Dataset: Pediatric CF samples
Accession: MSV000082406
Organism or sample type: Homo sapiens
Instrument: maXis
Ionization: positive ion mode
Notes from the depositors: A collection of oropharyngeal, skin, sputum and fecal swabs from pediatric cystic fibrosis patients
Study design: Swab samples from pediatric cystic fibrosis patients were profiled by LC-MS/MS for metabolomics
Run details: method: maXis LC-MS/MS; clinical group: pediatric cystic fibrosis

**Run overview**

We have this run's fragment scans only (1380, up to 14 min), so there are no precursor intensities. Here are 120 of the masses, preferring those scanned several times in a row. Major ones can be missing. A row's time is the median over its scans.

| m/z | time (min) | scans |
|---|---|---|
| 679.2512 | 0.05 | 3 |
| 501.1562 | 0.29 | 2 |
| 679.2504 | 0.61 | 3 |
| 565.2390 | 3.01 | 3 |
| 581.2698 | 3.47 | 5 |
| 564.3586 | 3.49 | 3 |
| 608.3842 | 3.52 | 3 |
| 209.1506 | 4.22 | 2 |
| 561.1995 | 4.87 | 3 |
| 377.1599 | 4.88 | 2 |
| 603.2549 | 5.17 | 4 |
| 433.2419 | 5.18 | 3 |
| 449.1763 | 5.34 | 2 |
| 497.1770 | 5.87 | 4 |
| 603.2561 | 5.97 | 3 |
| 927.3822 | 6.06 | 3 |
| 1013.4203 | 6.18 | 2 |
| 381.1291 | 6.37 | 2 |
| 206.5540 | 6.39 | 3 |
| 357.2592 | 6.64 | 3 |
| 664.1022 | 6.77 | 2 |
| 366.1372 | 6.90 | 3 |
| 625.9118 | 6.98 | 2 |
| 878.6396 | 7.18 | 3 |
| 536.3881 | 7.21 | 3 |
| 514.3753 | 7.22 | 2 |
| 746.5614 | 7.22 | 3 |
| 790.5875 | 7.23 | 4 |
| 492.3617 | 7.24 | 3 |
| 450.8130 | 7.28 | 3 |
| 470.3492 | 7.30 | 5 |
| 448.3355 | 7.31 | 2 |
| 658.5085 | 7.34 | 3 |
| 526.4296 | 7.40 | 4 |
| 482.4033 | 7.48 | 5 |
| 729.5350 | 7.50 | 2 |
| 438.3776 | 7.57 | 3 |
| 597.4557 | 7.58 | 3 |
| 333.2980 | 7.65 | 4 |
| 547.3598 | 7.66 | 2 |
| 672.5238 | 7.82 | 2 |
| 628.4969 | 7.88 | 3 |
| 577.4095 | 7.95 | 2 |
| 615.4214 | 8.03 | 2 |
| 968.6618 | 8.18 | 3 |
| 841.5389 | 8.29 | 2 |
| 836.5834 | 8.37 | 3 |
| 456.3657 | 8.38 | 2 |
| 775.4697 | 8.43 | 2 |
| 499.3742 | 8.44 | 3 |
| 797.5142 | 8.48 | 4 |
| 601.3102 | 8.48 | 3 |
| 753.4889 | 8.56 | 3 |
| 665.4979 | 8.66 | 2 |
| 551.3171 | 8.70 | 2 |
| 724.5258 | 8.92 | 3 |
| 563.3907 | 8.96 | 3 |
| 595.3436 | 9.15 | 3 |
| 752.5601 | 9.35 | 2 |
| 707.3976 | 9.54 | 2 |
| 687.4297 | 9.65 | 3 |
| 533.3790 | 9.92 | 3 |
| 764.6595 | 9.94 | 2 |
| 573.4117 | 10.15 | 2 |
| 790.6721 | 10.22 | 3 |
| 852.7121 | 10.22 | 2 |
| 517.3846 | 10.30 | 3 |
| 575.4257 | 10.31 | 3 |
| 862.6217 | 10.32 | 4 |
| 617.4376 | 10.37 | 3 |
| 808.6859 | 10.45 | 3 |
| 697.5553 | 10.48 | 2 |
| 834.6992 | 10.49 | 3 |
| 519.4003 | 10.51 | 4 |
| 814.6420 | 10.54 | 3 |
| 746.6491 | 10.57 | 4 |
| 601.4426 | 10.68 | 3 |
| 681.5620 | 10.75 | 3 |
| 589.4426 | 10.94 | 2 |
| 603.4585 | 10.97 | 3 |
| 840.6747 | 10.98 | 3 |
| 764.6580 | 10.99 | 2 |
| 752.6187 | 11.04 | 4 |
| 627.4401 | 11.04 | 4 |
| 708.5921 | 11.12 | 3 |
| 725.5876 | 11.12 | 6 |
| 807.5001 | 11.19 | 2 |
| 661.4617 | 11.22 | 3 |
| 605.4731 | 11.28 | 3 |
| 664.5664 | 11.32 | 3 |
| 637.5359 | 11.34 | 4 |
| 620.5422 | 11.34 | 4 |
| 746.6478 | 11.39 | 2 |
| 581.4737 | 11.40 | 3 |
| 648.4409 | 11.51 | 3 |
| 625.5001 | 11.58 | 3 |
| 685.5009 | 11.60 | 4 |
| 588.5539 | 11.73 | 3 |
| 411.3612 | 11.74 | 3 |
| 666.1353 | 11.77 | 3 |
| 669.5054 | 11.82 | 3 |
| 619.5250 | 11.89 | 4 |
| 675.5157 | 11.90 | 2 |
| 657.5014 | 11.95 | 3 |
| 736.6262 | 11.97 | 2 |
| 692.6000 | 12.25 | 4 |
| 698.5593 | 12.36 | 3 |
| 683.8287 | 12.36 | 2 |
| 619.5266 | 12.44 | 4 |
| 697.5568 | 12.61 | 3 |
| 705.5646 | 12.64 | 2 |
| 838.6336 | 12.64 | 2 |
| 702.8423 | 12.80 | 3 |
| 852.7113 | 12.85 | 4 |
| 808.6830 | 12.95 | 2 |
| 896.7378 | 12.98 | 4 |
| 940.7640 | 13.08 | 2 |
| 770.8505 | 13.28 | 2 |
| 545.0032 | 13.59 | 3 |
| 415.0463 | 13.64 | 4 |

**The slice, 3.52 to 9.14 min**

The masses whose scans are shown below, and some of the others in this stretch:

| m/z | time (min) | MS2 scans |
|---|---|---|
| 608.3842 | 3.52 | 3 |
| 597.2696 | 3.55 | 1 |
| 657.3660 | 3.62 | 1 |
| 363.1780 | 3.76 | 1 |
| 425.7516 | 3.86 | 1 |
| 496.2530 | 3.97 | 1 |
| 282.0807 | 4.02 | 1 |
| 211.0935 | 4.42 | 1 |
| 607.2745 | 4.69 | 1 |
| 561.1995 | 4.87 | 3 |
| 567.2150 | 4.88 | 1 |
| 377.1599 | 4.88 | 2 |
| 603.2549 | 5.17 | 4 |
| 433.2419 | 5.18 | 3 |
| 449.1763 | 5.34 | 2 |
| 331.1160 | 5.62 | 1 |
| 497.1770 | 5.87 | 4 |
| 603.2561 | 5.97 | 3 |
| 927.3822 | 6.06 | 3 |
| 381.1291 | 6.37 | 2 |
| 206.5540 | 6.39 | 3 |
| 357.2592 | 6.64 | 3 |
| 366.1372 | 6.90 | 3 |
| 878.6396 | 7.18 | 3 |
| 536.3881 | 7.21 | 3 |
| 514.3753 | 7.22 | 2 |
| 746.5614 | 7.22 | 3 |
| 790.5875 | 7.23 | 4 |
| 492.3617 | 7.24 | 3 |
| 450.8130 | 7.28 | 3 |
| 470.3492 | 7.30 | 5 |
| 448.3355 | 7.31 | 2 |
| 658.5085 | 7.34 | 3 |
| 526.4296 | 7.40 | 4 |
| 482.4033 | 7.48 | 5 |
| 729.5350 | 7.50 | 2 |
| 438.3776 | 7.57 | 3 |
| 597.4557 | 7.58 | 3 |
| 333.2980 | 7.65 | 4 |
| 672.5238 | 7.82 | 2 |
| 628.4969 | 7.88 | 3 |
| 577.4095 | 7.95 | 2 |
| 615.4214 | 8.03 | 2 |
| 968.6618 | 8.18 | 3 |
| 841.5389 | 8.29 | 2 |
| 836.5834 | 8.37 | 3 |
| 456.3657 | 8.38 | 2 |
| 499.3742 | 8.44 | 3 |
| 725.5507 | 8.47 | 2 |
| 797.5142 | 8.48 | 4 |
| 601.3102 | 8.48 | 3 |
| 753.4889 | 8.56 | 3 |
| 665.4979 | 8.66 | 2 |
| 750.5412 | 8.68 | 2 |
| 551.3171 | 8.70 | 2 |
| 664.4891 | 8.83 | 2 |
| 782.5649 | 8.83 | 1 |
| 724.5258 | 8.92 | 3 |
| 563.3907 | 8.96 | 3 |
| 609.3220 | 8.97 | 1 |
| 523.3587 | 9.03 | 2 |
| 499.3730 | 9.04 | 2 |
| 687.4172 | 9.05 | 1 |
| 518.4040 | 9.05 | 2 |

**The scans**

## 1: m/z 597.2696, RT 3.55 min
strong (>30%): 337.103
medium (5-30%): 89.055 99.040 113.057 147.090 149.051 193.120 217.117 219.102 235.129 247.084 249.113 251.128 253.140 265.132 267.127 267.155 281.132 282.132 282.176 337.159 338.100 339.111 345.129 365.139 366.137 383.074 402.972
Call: Tentative composition C26H45O15+. This scan alone may not settle the call. Some main peaks are unassigned, so the spectrum may be mixed.

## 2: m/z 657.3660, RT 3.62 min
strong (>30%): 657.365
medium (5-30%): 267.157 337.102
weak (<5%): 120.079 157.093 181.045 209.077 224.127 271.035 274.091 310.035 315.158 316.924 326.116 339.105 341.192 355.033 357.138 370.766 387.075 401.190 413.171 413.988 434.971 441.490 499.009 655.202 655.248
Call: Tentative composition C28H58NaO15+. This ion alone may not settle the call.

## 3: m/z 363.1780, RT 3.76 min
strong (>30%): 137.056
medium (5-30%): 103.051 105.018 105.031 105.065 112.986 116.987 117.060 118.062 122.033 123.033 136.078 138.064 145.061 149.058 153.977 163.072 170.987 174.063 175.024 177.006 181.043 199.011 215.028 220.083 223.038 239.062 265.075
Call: By mass alone: 105.065 C3H9N2O2+, 105.018 C3H5O4+.

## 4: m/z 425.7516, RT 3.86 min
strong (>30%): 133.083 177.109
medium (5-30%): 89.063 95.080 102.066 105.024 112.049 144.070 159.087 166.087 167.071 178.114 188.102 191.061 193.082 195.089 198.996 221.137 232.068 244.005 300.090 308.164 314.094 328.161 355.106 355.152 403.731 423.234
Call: By mass alone: 166.087 C9H12NO2+, 102.066 C3H8N3O+.

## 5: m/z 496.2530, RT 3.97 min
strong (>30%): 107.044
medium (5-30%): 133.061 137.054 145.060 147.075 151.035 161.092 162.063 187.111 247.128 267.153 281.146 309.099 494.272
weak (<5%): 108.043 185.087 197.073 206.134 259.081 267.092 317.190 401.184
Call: C25H38NO9+; most likely C25H34O9 as [M+NH4]+. No structure assigned. Some main peaks are unassigned, so the spectrum may be mixed.

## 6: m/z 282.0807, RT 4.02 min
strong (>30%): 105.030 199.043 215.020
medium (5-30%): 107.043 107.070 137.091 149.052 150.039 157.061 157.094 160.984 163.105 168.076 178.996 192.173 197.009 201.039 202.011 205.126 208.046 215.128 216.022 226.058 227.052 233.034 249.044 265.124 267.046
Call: By mass alone: 168.076 C7H10N3O2+, 107.070 C4H11O3+.

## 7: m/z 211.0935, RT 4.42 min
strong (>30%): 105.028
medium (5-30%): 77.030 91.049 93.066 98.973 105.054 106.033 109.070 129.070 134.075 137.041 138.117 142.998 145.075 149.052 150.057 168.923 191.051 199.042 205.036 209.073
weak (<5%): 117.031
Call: By mass alone: 145.075 C9H9N2+, 105.054 C4H9O3+.

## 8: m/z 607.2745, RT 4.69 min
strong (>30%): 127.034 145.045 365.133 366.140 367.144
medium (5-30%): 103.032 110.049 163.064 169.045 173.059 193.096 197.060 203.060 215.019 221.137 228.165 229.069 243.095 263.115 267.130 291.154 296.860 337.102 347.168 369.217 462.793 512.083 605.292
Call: Tentative composition C31H43O12+. This ion alone may not settle the call. Some main peaks are unassigned, so the spectrum may be mixed.

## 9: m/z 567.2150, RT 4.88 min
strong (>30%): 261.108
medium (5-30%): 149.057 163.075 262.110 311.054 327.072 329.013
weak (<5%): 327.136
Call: Tentative composition C29H36NaO10+. This scan alone may not settle the call.
Peak formulas, by exact mass: m/z 149.057 C7H10NaO2+; m/z 163.075 C10H11O2+; m/z 261.108 C13H18NaO4+; m/z 311.054 C17H11O6+; m/z 327.136 C21H20NaO2+

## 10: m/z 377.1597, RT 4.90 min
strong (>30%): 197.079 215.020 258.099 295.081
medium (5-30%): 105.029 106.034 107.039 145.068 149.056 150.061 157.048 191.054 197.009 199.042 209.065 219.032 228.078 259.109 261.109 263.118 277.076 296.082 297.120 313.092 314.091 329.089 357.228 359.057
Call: Ranked ion formulas (unconfirmed): C21H21N4O3+ 0.22.

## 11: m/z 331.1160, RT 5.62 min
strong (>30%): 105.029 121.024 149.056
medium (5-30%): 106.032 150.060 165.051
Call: Ion formula C18H19O6+; adduct and structure open. This scan alone may not settle the call. Some main peaks are unassigned, so the spectrum may be mixed.

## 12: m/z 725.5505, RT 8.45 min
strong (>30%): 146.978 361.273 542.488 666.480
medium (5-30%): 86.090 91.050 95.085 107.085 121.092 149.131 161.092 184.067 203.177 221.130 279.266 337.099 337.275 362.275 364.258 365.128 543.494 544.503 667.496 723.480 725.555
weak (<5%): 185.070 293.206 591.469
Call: By mass alone: 161.092 C6H13N2O3+, 149.131 C11H17+, 107.085 C8H11+, 95.085 C7H11+.

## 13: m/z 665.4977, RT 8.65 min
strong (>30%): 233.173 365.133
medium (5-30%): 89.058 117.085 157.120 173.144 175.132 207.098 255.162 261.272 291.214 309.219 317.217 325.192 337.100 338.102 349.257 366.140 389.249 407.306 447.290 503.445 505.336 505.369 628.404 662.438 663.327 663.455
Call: Mass differences fit C6H10O5 to 503.445.

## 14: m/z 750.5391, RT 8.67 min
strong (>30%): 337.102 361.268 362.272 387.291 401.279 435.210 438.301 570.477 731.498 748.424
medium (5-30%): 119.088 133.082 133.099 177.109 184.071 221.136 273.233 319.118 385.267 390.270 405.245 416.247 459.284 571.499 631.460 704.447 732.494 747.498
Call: Tentative composition C43H77NO7P+. This scan alone may not settle the call.

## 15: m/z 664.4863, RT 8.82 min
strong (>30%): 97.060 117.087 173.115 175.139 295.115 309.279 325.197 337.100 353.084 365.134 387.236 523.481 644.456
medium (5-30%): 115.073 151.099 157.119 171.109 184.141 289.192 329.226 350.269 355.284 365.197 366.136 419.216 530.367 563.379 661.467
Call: Tentative composition C35H71NO8P+. This scan alone may not settle the call.

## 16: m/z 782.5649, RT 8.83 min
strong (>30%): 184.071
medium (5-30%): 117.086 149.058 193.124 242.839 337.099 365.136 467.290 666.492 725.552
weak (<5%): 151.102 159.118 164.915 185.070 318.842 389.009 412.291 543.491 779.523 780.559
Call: Tentative composition C44H81NO8P+.

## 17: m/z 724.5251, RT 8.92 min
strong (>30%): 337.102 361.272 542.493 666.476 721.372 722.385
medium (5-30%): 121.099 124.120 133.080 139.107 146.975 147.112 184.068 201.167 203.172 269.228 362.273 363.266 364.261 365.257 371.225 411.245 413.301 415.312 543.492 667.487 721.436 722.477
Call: Tentative composition C41H75NO7P+.

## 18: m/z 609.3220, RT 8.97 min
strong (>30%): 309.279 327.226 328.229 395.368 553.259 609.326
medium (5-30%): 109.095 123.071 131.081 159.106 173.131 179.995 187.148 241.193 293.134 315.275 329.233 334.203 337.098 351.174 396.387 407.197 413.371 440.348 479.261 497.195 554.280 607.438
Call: Mass differences fit C4H8 to 553.259. By mass alone: 131.081 C5H11N2O2+.

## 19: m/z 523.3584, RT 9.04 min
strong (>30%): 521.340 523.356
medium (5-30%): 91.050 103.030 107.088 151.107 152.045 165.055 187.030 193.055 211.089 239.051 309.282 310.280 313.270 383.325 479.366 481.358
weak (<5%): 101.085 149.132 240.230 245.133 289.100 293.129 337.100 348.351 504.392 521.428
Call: Tentative composition C28H52NaO7+. This scan alone may not settle the call.

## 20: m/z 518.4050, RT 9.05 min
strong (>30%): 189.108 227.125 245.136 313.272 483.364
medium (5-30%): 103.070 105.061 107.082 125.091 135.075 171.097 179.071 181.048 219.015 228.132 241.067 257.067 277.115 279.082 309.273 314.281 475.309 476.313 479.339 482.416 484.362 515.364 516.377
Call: Tentative composition C28H56NO7+. This scan alone may not settle the call. Some main peaks are unassigned, so the spectrum may be mixed.

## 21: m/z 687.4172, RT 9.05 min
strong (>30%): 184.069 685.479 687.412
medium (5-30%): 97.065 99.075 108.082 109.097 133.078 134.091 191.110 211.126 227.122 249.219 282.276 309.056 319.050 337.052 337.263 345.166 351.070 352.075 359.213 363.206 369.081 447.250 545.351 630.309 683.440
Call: By mass alone: 97.065 C6H9O+.

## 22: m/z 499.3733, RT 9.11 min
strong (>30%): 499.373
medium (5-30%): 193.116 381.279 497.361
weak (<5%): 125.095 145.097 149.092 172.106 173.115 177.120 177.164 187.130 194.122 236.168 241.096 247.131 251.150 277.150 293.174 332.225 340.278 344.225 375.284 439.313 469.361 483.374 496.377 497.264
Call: Tentative composition C30H52NaO4+. This scan alone may not settle the call.

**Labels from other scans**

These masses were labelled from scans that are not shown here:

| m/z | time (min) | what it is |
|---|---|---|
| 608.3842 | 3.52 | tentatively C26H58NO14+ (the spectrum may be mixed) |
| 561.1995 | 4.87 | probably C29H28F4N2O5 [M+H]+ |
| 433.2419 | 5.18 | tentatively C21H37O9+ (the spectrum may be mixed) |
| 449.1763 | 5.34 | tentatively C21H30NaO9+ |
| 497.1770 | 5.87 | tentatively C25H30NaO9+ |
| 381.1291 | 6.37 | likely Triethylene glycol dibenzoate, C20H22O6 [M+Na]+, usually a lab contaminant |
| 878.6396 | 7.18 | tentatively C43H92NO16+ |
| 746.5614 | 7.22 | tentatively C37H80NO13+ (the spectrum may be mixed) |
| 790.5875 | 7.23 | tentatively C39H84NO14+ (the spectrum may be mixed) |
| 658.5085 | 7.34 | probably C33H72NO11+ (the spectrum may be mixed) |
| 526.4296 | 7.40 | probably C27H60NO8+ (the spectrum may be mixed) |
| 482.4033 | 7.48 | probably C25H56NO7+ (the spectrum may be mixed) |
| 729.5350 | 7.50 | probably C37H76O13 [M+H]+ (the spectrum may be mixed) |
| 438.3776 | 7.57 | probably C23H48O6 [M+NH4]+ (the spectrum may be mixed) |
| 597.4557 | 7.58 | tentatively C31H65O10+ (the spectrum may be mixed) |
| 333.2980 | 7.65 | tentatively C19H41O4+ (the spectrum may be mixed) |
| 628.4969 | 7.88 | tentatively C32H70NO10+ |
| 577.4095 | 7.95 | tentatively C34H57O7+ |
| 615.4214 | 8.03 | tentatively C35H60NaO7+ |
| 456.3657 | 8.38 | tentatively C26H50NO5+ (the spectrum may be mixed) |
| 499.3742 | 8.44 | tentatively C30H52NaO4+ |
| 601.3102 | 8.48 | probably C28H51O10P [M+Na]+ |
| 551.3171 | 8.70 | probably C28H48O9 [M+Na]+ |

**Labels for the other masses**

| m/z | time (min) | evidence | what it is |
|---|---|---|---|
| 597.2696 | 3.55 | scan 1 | tentatively C26H45O15+ (the spectrum may be mixed) |
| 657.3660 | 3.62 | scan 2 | tentatively C28H58NaO15+ |
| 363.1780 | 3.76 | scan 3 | unknown |
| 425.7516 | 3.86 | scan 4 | unknown |
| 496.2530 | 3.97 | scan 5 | probably C25H34O9 [M+NH4]+ (the spectrum may be mixed) |
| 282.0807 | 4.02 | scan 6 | unknown |
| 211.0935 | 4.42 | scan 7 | unknown |
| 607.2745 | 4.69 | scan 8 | tentatively C31H43O12+ (the spectrum may be mixed) |
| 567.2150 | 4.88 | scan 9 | tentatively C29H36NaO10+ |
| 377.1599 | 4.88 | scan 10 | unknown |
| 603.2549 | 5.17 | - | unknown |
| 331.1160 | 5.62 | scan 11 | probably C18H19O6+ (the spectrum may be mixed) |
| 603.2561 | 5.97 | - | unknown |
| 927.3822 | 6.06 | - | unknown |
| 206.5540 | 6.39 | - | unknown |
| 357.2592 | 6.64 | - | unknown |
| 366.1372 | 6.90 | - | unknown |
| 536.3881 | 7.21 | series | probably a PEG-type polymer or detergent, one of a series with steps of C2H4O |
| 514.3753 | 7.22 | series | probably a PEG-type polymer or detergent, one of a series with steps of C2H4O |
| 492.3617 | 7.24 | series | probably a PEG-type polymer or detergent, one of a series with steps of C2H4O |
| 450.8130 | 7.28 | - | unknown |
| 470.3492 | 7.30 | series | probably a PEG-type polymer or detergent, one of a series with steps of C2H4O |
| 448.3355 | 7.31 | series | probably a PEG-type polymer or detergent, one of a series with steps of C2H4O |
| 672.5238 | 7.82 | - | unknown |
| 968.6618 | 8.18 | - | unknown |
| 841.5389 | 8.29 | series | probably a PEG-type polymer or detergent, one of a series with steps of C2H4O |
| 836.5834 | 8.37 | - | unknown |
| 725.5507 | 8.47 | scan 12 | unknown |
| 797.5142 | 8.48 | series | probably a PEG-type polymer or detergent, one of a series with steps of C2H4O |
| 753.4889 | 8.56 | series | probably a PEG-type polymer or detergent, one of a series with steps of C2H4O |
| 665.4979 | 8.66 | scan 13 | unknown |
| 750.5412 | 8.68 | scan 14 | tentatively C43H77NO7P+ |
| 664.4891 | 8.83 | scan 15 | tentatively C35H71NO8P+ |
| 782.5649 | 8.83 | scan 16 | tentatively C44H81NO8P+ |
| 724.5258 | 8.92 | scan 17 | tentatively C41H75NO7P+ |
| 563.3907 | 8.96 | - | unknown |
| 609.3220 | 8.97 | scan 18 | unknown |
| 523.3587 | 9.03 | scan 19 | tentatively C28H52NaO7+ |
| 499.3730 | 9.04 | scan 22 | tentatively C30H52NaO4+ |
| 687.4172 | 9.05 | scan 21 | unknown |
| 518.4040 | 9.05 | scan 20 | tentatively C28H56NO7+ (the spectrum may be mixed) |